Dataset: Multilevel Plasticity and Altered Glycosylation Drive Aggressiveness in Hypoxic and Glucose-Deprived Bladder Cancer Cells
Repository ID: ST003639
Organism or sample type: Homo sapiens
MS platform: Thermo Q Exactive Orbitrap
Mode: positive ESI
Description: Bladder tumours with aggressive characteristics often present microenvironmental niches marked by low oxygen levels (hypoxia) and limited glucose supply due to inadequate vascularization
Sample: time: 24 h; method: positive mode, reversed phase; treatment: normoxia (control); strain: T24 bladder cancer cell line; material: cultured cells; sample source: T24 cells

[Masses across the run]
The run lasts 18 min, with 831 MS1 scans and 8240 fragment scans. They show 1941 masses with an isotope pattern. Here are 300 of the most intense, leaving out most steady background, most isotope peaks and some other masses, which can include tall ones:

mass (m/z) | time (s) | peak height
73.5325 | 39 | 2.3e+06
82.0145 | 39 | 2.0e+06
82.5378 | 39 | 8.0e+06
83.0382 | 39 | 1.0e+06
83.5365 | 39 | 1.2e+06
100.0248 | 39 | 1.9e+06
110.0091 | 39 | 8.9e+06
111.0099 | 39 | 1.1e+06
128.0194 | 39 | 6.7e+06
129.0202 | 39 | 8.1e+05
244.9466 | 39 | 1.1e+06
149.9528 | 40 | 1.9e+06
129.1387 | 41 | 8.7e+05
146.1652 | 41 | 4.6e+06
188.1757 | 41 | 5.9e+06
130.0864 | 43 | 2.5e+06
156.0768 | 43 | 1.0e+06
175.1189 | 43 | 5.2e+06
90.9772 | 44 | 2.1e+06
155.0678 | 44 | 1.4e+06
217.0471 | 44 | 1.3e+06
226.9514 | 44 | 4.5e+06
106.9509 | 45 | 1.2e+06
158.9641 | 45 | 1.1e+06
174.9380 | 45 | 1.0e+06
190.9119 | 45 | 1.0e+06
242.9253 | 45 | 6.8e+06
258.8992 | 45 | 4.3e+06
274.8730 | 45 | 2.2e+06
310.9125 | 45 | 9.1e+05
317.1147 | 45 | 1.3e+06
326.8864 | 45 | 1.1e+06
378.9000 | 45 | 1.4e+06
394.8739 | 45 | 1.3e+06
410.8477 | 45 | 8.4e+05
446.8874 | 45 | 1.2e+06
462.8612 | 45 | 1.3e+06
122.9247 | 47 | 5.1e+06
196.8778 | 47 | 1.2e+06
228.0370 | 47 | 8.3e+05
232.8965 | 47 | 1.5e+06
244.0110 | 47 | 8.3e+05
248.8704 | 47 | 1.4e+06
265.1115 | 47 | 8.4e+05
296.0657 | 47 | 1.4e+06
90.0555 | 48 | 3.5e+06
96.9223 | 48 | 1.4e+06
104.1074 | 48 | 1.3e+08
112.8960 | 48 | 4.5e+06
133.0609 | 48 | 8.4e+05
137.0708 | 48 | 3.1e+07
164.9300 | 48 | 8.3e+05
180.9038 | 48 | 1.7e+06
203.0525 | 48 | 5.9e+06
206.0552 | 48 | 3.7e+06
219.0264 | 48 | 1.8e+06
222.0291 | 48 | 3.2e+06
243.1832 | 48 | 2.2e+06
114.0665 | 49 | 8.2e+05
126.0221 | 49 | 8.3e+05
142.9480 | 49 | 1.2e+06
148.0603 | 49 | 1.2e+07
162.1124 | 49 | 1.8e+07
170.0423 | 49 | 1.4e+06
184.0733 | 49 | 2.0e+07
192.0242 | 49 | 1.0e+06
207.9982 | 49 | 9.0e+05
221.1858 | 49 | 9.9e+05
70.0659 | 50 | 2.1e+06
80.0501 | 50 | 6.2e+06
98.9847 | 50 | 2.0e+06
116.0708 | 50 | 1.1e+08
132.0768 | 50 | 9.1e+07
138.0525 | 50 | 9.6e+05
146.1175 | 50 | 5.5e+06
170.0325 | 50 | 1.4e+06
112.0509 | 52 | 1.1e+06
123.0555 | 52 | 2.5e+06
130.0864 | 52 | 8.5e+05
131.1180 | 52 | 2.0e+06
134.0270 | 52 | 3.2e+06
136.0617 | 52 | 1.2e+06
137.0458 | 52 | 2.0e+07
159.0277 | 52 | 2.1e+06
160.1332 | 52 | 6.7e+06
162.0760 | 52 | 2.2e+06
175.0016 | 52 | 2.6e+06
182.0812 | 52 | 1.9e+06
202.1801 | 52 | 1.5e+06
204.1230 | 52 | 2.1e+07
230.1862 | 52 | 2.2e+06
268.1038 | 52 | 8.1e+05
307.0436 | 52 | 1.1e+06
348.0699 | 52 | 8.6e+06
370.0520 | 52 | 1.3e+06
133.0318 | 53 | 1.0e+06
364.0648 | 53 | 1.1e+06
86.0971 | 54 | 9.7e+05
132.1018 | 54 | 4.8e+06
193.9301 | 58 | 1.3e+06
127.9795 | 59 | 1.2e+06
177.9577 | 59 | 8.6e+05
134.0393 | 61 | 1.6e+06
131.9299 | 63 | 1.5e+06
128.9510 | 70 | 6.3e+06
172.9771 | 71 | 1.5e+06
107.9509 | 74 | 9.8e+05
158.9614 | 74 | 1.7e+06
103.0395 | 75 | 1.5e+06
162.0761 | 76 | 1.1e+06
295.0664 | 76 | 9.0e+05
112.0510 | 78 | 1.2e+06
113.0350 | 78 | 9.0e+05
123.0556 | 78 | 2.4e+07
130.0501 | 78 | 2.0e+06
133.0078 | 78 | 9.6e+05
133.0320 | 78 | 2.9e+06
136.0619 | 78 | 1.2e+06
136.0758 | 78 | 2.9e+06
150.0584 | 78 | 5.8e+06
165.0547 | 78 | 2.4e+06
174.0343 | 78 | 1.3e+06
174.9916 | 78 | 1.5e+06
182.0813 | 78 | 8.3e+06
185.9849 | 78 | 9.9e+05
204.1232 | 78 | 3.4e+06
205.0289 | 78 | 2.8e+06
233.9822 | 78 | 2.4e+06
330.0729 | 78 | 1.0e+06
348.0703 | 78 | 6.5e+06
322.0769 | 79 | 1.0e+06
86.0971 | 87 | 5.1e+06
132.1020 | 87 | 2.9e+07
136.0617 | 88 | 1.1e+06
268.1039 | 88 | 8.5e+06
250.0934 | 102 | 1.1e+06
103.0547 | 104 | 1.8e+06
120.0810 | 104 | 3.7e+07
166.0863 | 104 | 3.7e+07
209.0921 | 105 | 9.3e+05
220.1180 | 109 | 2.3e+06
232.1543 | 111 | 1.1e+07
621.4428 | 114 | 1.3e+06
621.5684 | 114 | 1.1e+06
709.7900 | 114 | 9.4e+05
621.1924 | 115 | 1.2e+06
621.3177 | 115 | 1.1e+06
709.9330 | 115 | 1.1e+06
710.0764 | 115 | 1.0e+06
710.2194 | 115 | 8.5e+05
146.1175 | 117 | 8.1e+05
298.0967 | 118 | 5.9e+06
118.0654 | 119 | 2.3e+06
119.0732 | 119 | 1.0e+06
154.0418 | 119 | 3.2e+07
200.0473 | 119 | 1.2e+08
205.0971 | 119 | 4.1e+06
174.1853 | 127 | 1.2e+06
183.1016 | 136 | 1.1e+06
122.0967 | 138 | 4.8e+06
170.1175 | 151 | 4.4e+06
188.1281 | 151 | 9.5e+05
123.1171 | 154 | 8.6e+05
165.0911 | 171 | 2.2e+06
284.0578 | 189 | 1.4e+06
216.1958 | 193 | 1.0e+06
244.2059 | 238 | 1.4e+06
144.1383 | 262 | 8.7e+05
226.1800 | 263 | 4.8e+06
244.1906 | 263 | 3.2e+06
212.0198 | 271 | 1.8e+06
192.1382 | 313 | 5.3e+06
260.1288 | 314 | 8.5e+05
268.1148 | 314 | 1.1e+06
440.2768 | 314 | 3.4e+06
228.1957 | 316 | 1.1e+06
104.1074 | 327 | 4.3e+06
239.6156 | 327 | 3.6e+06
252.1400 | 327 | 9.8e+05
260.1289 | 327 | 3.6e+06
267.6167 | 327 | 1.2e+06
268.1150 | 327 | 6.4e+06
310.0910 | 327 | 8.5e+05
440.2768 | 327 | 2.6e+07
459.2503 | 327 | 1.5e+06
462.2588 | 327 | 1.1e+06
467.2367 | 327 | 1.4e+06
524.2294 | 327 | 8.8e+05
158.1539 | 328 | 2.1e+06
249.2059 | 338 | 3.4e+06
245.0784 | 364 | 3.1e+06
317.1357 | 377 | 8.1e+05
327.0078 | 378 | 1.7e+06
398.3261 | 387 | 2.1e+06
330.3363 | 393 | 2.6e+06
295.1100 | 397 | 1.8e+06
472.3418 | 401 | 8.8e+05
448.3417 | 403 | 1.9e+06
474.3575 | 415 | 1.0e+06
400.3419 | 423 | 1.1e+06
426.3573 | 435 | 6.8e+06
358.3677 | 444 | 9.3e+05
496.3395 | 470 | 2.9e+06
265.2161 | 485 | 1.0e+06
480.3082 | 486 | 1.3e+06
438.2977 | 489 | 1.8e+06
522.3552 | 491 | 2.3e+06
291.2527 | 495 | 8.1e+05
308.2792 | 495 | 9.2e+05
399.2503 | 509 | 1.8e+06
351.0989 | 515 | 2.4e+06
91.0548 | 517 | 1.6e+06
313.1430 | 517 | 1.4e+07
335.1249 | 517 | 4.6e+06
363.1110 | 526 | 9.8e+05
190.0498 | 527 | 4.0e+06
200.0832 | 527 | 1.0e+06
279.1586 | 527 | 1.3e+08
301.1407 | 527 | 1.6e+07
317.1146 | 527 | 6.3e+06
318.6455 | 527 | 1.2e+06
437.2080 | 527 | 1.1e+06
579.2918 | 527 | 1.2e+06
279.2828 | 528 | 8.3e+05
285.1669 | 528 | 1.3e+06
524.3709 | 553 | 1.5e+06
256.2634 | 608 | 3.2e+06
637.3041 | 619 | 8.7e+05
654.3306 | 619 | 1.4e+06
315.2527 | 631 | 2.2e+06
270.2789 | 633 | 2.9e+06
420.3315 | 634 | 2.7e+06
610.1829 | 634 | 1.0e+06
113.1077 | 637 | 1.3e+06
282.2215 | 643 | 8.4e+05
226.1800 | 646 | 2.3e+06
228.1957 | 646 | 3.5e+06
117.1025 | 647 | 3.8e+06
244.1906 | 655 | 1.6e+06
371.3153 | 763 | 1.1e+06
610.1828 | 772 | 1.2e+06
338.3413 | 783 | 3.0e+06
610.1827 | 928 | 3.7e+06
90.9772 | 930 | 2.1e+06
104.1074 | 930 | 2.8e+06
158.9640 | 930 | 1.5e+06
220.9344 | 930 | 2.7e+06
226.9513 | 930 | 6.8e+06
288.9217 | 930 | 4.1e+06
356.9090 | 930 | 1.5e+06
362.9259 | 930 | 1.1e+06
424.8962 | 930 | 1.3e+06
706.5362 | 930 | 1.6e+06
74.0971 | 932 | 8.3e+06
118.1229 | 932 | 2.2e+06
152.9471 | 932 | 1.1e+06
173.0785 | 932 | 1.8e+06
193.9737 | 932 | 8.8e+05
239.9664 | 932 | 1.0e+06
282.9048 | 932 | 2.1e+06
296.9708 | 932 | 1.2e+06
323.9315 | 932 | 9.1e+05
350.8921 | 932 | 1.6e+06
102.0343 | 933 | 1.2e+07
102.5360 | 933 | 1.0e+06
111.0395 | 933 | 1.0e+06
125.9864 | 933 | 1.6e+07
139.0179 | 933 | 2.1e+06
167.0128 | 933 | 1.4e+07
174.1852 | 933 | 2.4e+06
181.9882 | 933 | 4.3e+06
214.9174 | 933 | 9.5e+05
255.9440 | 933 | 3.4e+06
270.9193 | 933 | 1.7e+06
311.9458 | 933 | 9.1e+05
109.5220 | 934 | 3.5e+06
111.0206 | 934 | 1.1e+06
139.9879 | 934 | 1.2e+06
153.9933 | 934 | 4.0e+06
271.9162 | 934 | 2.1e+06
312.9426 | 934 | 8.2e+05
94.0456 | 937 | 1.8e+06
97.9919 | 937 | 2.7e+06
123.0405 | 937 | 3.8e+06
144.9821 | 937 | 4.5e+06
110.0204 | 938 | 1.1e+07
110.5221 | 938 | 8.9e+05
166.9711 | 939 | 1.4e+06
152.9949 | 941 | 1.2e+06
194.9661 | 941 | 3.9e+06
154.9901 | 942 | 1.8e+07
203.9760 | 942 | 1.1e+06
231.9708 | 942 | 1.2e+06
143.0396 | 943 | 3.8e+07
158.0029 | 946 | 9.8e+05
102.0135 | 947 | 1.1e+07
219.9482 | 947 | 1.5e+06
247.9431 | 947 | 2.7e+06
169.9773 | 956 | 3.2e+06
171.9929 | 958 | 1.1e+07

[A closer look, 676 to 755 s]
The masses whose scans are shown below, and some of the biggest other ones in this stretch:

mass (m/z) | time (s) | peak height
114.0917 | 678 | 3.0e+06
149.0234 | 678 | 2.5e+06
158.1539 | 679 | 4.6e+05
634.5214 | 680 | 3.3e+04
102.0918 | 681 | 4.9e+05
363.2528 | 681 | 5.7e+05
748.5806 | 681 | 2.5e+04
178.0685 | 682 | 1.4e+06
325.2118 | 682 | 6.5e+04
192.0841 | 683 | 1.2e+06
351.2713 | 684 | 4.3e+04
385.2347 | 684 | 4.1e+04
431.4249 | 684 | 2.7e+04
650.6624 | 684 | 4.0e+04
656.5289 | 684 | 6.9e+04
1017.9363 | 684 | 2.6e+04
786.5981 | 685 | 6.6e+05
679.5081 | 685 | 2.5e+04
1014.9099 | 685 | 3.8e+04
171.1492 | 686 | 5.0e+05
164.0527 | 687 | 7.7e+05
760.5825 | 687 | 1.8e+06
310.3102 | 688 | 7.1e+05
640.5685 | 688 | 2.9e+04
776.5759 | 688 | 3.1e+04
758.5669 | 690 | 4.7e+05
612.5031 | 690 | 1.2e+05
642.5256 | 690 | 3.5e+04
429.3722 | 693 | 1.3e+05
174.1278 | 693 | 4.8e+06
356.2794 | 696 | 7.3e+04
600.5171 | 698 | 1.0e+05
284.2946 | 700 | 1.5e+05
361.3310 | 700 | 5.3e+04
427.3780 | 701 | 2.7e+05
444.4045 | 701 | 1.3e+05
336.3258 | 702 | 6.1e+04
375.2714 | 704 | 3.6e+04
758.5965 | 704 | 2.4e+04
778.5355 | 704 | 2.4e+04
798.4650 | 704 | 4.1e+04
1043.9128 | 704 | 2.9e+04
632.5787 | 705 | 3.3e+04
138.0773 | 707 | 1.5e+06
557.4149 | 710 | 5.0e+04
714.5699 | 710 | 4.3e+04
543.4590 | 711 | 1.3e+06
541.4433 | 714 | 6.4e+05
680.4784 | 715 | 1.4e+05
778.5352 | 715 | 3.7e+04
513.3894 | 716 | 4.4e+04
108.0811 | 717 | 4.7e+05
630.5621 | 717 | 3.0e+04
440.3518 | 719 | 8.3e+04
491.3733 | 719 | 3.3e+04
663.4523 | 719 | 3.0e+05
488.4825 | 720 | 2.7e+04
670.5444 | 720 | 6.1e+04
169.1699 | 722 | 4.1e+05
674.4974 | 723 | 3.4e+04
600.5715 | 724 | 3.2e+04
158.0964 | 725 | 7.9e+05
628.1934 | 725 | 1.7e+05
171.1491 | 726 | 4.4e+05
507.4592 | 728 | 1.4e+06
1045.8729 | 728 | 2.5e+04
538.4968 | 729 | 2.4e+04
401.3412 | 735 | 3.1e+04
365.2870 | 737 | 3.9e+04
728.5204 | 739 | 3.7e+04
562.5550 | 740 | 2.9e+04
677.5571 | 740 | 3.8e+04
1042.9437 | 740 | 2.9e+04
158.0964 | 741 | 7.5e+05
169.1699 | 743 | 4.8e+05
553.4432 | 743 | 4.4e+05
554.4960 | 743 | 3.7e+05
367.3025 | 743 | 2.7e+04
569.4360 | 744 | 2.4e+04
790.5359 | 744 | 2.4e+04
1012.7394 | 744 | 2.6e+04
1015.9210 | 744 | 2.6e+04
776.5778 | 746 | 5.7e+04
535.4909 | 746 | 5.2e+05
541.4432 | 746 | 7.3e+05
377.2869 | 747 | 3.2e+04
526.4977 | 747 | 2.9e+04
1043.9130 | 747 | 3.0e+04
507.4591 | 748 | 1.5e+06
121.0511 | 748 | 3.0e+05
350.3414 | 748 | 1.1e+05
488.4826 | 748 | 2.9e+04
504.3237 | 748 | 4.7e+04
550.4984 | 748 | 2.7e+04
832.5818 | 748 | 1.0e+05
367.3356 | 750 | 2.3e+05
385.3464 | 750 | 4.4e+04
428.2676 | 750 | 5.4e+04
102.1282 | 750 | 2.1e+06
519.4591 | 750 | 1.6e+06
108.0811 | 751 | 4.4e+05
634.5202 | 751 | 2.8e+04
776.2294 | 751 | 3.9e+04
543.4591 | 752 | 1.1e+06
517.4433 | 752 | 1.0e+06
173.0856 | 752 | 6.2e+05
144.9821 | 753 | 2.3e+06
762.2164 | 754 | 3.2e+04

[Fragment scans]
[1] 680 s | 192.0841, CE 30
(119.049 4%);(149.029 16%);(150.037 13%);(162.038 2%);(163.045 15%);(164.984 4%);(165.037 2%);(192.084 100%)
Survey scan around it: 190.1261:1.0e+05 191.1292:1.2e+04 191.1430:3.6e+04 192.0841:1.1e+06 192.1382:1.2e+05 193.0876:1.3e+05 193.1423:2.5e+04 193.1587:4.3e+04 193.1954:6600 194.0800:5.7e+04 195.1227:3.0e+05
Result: Composition C11H14NS+; not identified further. (p = 0.99)

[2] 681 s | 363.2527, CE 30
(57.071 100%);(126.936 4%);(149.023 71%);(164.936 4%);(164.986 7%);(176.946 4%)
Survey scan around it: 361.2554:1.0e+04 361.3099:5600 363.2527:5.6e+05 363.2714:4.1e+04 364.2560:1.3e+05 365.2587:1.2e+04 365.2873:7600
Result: Assigned product ions: 149.023 C8H5O3+, 57.071 C4H9+. Ion C22H35O4+, likely [M+H]+ of C22H34O4; structure open. (p = 0.99) Class: Benzene and substituted derivatives.

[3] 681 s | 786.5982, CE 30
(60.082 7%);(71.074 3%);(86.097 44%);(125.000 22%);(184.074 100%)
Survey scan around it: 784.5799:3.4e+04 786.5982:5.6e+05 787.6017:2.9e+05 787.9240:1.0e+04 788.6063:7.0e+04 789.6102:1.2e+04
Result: Peaks explained: 184.074 C5H15NO4P+, 125.000 C2H6O4P+, 86.097 C5H12N+. PC 36:2, C44H84NO8P, [M+H]+; phosphatidylcholine by its class-specific fragments. Sum composition; the individual chains are not resolved.

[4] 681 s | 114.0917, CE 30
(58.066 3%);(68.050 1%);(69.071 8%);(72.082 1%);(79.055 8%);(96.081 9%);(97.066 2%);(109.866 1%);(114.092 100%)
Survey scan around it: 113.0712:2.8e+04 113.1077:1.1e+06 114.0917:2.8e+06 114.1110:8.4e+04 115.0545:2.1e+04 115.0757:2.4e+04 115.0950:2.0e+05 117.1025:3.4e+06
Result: Fragments: 96.081 C6H10N+, 79.055 C6H7+, 69.071 C5H9+. Composition C6H12NO+; not identified further. (p = 1.00)

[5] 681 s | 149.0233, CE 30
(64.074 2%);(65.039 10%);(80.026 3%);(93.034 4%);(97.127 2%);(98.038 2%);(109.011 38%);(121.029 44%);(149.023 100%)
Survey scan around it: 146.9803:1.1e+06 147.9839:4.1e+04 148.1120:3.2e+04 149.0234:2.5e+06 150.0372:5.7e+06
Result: Composition C8H5O3+; not identified further. May be an in-source fragment. (p = 1.00)

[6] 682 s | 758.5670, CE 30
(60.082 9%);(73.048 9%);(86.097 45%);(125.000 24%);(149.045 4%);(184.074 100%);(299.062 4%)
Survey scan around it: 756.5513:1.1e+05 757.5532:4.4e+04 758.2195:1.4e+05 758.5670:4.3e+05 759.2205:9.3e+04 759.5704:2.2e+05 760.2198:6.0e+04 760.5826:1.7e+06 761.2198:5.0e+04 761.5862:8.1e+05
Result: [M+H]+ of PC 34:2, C42H80NO8P (rule-based lipid annotation). Sum composition; the individual chains are not resolved.

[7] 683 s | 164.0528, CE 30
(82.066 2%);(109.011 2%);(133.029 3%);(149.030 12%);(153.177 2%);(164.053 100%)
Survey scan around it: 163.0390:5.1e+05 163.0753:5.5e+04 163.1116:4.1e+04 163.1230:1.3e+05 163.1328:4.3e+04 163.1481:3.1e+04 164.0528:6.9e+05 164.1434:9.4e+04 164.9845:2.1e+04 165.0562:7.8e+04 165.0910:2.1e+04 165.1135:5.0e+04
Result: Ion C9H10NS+, likely [M+H]+ of C9H9NS; structure open. (p = 0.81).
Ranked candidates for C9H9NS [M+H]+:
2-ethyl-1,3-benzothiazole, CCc1nc2ccccc2s1 0.49
2,5-Dimethylbenzothiazole, Cc1ccc2sc(C)nc2c1 0.05
2,6-dimethyl-1,3-benzothiazole, Cc1ccc2nc(C)sc2c1 0.04
something else 0.42

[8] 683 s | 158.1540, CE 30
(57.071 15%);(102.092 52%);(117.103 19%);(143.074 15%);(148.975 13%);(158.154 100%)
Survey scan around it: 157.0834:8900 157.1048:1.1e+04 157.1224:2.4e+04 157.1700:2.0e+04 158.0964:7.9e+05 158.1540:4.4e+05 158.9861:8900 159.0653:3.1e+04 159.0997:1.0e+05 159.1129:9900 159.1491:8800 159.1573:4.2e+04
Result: Assigned ions: 102.092 C5H12NO+, 57.071 C4H9+. Composition C9H20NO+; not identified further. (p = 0.96).
Ranked candidates for C9H19NO [M+H]+:
N,N-dibutylformamide, CCCCN(C=O)CCCC 0.38
N-tert-butyl-2,2-dimethylpropanamide, CC(C)(C)NC(=O)C(C)(C)C 0.06
something else 0.56

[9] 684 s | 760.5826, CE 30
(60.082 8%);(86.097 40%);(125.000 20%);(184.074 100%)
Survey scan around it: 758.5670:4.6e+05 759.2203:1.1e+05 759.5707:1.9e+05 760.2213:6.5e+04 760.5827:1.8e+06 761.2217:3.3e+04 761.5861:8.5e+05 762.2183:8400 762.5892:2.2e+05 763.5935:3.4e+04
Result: Assigned ions: 184.074 C5H15NO4P+, 86.097 C5H12N+. Fragments are those of a phosphatidylcholine. Mass fits PC 34:1, C42H82NO8P, as [M+H]+.

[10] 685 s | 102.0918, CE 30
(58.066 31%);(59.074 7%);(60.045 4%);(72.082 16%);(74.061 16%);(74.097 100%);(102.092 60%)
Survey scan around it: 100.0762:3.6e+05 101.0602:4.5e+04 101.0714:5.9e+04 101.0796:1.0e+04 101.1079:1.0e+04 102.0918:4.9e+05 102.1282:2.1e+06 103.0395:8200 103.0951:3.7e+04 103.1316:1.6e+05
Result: Composition C5H12NO+; not identified further. (p = 0.94)

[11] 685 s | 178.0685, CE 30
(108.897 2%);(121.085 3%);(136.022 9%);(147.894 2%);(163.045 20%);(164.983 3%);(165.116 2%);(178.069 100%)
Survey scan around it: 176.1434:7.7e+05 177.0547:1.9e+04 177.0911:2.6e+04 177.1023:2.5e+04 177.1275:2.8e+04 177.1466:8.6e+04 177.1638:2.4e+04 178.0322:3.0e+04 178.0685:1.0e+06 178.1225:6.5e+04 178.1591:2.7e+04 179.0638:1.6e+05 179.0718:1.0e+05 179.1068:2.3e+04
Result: Ion C10H12NS+, likely [M+H]+ of C10H11NS; structure open. (p = 0.94).
Ranked candidates for C10H11NS [M+H]+:
2-propan-2-yl-1,3-benzothiazole, CC(C)c1nc2ccccc2s1 0.07
2-propan-2-ylthieno[2,3-b]pyridine, CC(C)c1cc2cccnc2s1 0.04
something else 0.89

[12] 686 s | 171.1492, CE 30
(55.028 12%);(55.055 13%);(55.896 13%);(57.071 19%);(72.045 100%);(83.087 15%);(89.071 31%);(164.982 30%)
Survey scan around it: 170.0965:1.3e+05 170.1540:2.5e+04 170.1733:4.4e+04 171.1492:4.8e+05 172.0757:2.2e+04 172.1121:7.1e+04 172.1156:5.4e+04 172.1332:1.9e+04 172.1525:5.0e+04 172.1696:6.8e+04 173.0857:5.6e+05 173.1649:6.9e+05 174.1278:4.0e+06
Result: Fragment formulas: 89.071 C3H9N2O+, 83.087 C6H11+, 72.045 C3H6NO+, 57.071 C4H9+. Ion C9H19N2O+, likely [M+H]+ of C9H18N2O; structure open. (p = 0.94).
Ranked candidates for C9H18N2O [M+H]+:
3-Cyclohexyl-1,1-dimethylurea, CN(C)C(=O)NC1CCCCC1 0.25
something else 0.75

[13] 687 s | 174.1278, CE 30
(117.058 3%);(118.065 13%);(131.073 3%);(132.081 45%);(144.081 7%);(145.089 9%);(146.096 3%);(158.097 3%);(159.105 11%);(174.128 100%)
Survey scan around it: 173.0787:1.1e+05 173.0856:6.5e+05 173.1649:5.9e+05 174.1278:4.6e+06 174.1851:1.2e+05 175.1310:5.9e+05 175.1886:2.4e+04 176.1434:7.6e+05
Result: C12H15N, seen as [M+H]+. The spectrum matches 2,2,4-Trimethyl-1,2-dihydroquinoline, CC1=CC(C)(C)Nc2ccccc21 (MSI level 2). Belongs to Organoheterocyclic compounds > Quinolines and derivatives.

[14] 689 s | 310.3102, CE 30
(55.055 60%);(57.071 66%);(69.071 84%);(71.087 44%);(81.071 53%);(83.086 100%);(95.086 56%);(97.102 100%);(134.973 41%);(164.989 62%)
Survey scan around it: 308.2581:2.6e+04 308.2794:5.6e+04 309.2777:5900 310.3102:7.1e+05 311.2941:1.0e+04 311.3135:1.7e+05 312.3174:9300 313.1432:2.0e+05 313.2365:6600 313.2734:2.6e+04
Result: Composition C20H40NO+; not identified further. (p = 0.98)

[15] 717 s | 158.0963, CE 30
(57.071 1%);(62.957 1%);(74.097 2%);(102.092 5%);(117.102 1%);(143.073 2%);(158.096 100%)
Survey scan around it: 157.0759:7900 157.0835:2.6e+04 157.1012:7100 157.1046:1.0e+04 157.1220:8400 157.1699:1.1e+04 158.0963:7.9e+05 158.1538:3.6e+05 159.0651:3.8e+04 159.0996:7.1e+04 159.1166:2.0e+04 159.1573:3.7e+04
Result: Tentative composition C11H12N+. A better scan would help confirm this.

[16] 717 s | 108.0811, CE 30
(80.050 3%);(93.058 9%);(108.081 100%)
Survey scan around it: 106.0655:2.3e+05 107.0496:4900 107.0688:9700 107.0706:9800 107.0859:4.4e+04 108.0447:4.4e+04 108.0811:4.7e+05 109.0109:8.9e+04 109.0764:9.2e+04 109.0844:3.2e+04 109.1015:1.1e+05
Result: Ion C7H10N+, likely [M+H]+ of C7H9N; structure open. (p = 0.89).
Ranked candidates for C7H9N [M+H]+:
3-ethylpyridine, CCc1cccnc1 0.28
4-Methylaniline, Cc1ccc(N)cc1 0.09
4-ethylpyridine, CCc1ccncc1 0.04
N-Methylaniline, CNc1ccccc1 0.04
something else 0.55

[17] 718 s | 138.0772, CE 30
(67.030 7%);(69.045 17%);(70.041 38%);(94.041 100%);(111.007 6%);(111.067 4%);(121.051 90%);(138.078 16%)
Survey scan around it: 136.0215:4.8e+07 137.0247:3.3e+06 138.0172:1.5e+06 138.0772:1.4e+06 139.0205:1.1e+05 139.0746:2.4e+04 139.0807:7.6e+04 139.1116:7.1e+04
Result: Assigned product ions: 121.051 C5H5N4+, 94.041 C4H4N3+, 69.045 C3H5N2+. Ion C5H8N5+, likely [M+H]+ of C5H7N5; structure open. (p = 0.73) The spectrum may be mixed.

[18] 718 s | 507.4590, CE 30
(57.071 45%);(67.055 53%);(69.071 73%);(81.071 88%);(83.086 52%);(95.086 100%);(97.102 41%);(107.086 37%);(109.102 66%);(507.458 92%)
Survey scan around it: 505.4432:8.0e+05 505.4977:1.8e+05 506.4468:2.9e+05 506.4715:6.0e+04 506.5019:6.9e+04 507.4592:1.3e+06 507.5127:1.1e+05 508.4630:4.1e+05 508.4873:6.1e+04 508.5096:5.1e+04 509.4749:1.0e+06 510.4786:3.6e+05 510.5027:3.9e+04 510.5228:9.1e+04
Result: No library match. Tentative formulas, best first: C33H63OS+ 0.42. Fragments with one fitting formula: 109.102 C8H13+, 95.086 C7H11+, 81.071 C6H9+, 69.071 C5H9+, 67.055 C5H7+.

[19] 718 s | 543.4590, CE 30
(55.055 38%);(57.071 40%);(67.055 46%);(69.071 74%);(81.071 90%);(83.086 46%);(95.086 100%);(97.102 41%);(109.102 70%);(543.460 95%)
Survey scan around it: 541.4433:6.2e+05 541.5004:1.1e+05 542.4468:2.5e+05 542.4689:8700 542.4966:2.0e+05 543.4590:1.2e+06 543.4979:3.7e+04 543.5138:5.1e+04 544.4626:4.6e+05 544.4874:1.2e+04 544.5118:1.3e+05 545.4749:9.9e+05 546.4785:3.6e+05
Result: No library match. No formula scored well. Fragments with one fitting formula: 109.102 C8H13+, 95.086 C7H11+, 83.086 C6H11+, 81.071 C6H9+, 69.071 C5H9+.

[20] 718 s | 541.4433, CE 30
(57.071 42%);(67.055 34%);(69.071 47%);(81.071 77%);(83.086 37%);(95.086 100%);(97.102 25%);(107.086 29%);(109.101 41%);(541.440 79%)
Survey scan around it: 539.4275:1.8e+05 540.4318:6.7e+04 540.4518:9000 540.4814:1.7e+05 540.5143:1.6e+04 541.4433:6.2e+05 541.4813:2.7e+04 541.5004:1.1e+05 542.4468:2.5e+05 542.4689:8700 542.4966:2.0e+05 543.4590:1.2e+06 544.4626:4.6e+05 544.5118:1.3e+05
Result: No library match. No formula scored well. Fragments with one fitting formula: 109.101 C8H13+, 95.086 C7H11+, 81.071 C6H9+, 69.071 C5H9+, 57.071 C4H9+.

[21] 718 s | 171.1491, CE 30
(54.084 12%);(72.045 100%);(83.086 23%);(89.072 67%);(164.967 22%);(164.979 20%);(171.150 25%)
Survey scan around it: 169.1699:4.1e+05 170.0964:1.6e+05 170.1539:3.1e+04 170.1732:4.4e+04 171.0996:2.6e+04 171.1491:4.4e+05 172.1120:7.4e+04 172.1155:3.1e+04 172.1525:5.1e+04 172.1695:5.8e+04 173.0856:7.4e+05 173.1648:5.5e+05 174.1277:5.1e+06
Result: Ion C9H19N2O+, likely [M+H]+ of C9H18N2O; structure open. (p = 0.87).
Ranked candidates for C9H18N2O [M+H]+:
3-Cyclohexyl-1,1-dimethylurea, CN(C)C(=O)NC1CCCCC1 0.14
something else 0.86

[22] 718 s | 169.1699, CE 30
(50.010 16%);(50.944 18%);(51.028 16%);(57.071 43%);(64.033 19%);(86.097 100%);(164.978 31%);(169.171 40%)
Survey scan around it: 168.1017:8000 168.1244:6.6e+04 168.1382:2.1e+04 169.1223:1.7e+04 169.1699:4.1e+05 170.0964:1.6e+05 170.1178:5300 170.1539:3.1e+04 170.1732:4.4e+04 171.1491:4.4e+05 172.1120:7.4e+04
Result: Ion C10H21N2+, likely [M+H]+ of C10H20N2; structure open. A better scan would help confirm this. (p = 0.71).
Ranked candidates for C10H20N2 [M+H]+:
4-Piperidinopiperidine, C1CCN(C2CCNCC2)CC1 0.24
3-amino-5-methyl-2-propan-2-ylhexanenitrile, CC(C)CC(N)C(C#N)C(C)C 0.03
2-[butyl(methyl)amino]-3-methylbutanenitrile, CCCCN(C)C(C#N)C(C)C 0.03
something else 0.70

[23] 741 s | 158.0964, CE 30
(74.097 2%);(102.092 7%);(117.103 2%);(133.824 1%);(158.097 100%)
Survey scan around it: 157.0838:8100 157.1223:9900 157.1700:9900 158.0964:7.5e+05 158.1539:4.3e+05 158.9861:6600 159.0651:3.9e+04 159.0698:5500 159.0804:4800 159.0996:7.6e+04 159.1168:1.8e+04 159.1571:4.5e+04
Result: Tentative composition C11H12N+. A better scan would help confirm this.

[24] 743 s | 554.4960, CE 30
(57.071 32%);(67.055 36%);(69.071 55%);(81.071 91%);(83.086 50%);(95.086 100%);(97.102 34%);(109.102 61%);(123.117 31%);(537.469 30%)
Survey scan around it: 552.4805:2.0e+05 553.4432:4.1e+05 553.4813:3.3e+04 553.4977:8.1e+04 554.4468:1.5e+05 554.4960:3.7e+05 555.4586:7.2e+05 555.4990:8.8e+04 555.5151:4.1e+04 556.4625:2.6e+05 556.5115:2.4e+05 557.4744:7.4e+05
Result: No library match. Tentative formulas, best first: C34H68NO2S+ 0.11. Fragments with one fitting formula: 109.102 C8H13+, 95.086 C7H11+, 83.086 C6H11+, 81.071 C6H9+, 69.071 C5H9+.

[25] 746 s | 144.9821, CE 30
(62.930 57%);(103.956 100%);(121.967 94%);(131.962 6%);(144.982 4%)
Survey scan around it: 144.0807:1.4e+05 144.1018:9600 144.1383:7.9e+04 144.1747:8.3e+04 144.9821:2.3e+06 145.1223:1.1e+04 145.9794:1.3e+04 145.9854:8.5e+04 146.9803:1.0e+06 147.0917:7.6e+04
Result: Reads as inorganic or metal-containing ion. (p = 0.80)

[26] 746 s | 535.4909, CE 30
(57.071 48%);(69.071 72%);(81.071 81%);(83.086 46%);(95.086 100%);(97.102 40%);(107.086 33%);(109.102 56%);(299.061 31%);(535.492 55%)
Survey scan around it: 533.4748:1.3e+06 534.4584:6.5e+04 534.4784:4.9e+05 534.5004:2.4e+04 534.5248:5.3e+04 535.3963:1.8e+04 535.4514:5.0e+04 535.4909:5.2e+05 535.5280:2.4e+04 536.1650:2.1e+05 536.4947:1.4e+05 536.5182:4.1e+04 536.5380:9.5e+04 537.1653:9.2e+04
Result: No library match. No formula scored well. Fragments with one fitting formula: 109.102 C8H13+, 95.086 C7H11+, 81.071 C6H9+, 69.071 C5H9+, 57.071 C4H9+.

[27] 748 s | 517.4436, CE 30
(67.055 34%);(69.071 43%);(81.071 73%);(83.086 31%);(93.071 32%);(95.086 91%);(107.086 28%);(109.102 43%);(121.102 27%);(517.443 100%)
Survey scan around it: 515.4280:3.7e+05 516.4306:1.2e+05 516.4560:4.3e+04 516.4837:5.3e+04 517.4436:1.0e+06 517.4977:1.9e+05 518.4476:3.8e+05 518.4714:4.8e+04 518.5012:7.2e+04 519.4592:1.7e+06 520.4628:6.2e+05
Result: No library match. Tentative formulas, best first: C34H61OS+ 0.51. The first would be C34H60OS as [M+H]+. Under C34H61OS+: fragment formulas: 109.102 C8H13+, 95.086 C7H11+, 81.071 C6H9+.

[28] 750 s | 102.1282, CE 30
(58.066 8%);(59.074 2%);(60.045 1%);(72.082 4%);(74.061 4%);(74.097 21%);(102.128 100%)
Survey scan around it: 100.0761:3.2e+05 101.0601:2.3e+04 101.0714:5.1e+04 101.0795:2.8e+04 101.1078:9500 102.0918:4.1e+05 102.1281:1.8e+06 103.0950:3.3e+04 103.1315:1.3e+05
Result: Likely Triethylamine, CCN(CC)CC (C6H15N, [M+H]+). (p = 0.76). Class: Organonitrogen compounds.
Ranked candidates for C6H15N [M+H]+:
Triethylamine, CCN(CC)CC 0.76
something else 0.24

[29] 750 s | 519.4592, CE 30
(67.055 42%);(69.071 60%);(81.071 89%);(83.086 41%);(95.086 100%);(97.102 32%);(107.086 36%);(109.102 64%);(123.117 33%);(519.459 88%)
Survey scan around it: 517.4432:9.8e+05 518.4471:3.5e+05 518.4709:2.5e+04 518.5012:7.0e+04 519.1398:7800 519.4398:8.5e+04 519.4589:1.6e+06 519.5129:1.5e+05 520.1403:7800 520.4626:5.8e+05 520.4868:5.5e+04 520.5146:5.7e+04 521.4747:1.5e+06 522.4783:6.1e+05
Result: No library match. Tentative formulas, best first: C34H63OS+ 0.53. Under C34H63OS+: peaks explained: 109.102 C8H13+, 95.086 C7H11+, 81.071 C6H9+.

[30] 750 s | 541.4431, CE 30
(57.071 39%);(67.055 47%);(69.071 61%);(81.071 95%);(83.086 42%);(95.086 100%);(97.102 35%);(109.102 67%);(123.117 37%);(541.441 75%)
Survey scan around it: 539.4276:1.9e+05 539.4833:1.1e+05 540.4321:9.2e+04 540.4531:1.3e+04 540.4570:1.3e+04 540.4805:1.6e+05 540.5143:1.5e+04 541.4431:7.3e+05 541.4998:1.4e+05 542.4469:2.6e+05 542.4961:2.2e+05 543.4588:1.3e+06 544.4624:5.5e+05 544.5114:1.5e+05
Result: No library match. No formula scored well. Fragments with one fitting formula: 109.102 C8H13+, 95.086 C7H11+, 81.071 C6H9+, 69.071 C5H9+, 67.055 C5H7+.

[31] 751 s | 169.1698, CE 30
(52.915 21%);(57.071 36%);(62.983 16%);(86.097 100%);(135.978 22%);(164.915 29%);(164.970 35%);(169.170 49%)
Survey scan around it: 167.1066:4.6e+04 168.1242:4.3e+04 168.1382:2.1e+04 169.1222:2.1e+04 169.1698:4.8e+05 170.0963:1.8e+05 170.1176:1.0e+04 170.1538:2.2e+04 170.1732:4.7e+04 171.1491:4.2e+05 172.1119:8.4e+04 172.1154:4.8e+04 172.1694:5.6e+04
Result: Ion C10H21N2+, likely [M+H]+ of C10H20N2; structure open. A better scan would help confirm this. (p = 0.77)

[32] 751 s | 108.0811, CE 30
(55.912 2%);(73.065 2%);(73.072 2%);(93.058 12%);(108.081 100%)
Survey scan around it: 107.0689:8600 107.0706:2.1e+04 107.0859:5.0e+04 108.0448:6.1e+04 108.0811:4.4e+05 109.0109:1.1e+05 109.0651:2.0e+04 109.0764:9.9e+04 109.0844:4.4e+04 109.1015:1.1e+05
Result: Tentative composition C7H10N+. (p = 0.52)

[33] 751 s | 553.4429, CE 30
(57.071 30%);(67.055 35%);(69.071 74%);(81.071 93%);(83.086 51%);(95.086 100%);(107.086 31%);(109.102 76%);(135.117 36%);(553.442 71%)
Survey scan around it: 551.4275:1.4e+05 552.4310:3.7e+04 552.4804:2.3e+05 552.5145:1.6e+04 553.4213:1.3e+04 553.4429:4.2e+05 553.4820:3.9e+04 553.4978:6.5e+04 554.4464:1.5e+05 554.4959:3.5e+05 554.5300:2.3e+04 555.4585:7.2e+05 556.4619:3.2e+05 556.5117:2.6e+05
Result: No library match. No formula scored well. Fragments with one fitting formula: 109.102 C8H13+, 95.086 C7H11+, 83.086 C6H11+, 81.071 C6H9+, 69.071 C5H9+.

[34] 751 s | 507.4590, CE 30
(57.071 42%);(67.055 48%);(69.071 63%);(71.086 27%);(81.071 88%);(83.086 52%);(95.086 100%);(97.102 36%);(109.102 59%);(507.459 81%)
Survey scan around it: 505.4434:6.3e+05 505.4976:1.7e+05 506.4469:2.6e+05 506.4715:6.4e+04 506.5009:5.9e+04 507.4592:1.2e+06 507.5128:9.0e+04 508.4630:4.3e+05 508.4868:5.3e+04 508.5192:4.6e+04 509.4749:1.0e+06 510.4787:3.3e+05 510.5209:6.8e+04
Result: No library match. Tentative formulas, best first: C33H63OS+ 0.42. Fragments with one fitting formula: 109.102 C8H13+, 95.086 C7H11+, 83.086 C6H11+, 81.071 C6H9+, 69.071 C5H9+.

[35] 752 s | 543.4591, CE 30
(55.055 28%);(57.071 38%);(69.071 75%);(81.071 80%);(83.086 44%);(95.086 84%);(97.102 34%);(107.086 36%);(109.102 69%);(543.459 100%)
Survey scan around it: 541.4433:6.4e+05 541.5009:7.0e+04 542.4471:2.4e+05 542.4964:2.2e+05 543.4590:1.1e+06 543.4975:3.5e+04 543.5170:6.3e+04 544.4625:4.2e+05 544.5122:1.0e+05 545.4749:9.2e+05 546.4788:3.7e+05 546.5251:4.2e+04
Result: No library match. No formula scored well. Fragments with one fitting formula: 109.102 C8H13+, 95.086 C7H11+, 83.086 C6H11+, 81.071 C6H9+, 69.071 C5H9+.

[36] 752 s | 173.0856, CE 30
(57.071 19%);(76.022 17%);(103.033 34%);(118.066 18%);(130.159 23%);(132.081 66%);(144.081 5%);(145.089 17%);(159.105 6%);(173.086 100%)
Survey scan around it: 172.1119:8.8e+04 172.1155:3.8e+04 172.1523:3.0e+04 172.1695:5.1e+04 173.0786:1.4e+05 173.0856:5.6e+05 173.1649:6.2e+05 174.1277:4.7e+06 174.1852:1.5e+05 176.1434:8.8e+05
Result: Tentative composition C6H13N4S+. The spectrum may be mixed.

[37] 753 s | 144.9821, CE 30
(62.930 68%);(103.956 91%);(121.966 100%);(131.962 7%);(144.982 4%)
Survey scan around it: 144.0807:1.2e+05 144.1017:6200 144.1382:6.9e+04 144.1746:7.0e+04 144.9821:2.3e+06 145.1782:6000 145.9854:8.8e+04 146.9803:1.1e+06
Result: Reads as inorganic or metal-containing ion. (p = 0.80)

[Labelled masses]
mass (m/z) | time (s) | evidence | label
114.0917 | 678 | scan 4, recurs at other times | C6H12NO+ (perhaps background, or a peak's tail)
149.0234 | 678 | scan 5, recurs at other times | C8H5O3+ (perhaps background, or a peak's tail)
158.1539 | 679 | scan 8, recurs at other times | C9H20NO+ (perhaps background, or a peak's tail)
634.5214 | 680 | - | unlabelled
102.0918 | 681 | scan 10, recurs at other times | C5H12NO+ (perhaps background, or a peak's tail)
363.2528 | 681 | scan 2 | probably C22H34O4 [M+H]+
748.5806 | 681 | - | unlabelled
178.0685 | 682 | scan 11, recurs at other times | probably C10H11NS [M+H]+ (perhaps background, or a peak's tail)
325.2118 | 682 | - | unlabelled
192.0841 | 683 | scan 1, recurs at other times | C11H14NS+ (perhaps background, or a peak's tail)
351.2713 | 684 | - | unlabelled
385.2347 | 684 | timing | probably [M+Na]+ of the molecule that gives 363.2528 (C22H34O4)
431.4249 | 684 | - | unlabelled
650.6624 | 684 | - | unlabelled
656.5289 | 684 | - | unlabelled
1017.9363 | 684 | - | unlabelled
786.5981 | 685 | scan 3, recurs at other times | PC 36:2, C44H84NO8P [M+H]+ (perhaps background, or a peak's tail)
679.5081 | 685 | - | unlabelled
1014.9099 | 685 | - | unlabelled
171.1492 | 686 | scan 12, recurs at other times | probably C9H18N2O [M+H]+ (perhaps background, or a peak's tail)
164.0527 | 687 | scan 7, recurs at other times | probably C9H9NS [M+H]+ (perhaps background, or a peak's tail)
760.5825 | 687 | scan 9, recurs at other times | PC 34:1, C42H82NO8P [M+H]+ (perhaps background, or a peak's tail)
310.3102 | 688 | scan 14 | C20H40NO+
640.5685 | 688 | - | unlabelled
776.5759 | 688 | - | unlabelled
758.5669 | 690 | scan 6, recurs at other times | PC 34:2, C42H80NO8P [M+H]+ (perhaps background, or a peak's tail)
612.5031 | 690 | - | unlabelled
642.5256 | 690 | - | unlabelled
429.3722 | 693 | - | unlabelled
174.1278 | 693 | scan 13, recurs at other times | putatively 2,2,4-Trimethyl-1,2-dihydroquinoline, C12H15N [M+H]+, usually a lab contaminant (perhaps background, or a peak's tail)
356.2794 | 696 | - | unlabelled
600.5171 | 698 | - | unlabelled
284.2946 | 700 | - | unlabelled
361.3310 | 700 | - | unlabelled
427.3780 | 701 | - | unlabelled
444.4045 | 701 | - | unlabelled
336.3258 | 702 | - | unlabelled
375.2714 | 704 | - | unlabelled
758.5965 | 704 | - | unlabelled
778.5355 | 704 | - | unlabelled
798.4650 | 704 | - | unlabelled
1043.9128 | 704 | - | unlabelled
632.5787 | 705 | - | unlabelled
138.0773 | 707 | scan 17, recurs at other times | probably C5H7N5 [M+H]+ (the spectrum may be mixed) (perhaps background, or a peak's tail)
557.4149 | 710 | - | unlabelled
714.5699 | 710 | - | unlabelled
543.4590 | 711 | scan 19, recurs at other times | unlabelled (perhaps background, or a peak's tail)
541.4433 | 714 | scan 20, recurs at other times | unlabelled (perhaps background, or a peak's tail)
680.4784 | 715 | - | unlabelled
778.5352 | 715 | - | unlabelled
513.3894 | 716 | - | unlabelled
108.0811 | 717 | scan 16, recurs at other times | probably C7H9N [M+H]+ (perhaps background, or a peak's tail)
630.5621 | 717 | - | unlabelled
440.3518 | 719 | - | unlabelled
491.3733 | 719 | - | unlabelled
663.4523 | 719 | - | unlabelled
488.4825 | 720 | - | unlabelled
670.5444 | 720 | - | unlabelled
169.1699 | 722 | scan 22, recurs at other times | probably C10H20N2 [M+H]+ (perhaps background, or a peak's tail)
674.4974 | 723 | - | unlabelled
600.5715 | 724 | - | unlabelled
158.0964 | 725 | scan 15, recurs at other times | tentatively C11H12N+ (perhaps background, or a peak's tail)
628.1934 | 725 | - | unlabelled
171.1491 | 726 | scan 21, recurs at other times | probably C9H18N2O [M+H]+ (perhaps background, or a peak's tail)
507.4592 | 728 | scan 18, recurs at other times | unlabelled (perhaps background, or a peak's tail)
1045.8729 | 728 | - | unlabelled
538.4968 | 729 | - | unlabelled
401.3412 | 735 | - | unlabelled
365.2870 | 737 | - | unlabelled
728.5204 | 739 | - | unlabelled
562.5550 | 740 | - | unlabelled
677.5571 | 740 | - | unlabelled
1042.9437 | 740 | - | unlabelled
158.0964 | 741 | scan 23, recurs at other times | tentatively C11H12N+ (perhaps background, or a peak's tail)
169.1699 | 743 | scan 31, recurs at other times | probably C10H20N2 [M+H]+ (perhaps background, or a peak's tail)
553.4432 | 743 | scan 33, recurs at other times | unlabelled (perhaps background, or a peak's tail)
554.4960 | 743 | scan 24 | unlabelled
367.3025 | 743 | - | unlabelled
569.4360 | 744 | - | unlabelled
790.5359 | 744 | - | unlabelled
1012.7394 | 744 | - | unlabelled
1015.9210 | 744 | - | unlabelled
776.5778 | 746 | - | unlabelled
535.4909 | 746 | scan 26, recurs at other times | unlabelled (perhaps background, or a peak's tail)
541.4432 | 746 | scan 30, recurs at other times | unlabelled (perhaps background, or a peak's tail)
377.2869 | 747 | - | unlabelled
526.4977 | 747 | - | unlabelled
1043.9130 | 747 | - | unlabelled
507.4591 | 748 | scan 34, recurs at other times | unlabelled (perhaps background, or a peak's tail)
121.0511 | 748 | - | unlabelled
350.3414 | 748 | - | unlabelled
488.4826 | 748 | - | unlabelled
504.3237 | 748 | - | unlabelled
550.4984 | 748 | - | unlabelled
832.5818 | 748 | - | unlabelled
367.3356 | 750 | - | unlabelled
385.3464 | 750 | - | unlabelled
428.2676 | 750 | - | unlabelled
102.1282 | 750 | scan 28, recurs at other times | likely Triethylamine, C6H15N [M+H]+, usually a lab contaminant (perhaps background, or a peak's tail)
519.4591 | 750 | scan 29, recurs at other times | unlabelled (perhaps background, or a peak's tail)
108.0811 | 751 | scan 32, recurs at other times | tentatively C7H10N+ (perhaps background, or a peak's tail)
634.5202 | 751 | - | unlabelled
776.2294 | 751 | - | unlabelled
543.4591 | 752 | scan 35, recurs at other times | unlabelled (perhaps background, or a peak's tail)
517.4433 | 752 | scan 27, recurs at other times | unlabelled (perhaps background, or a peak's tail)
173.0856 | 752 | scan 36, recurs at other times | tentatively C6H13N4S+ (the spectrum may be mixed) (perhaps background, or a peak's tail)
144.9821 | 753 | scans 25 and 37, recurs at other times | probably an inorganic or metal-containing ion (perhaps background, or a peak's tail)
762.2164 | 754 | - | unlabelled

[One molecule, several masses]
- At 681 s, 2 masses probably come from one molecule, C22H34O4: 363.2528 [M+H]+ and 385.2347 [M+Na]+.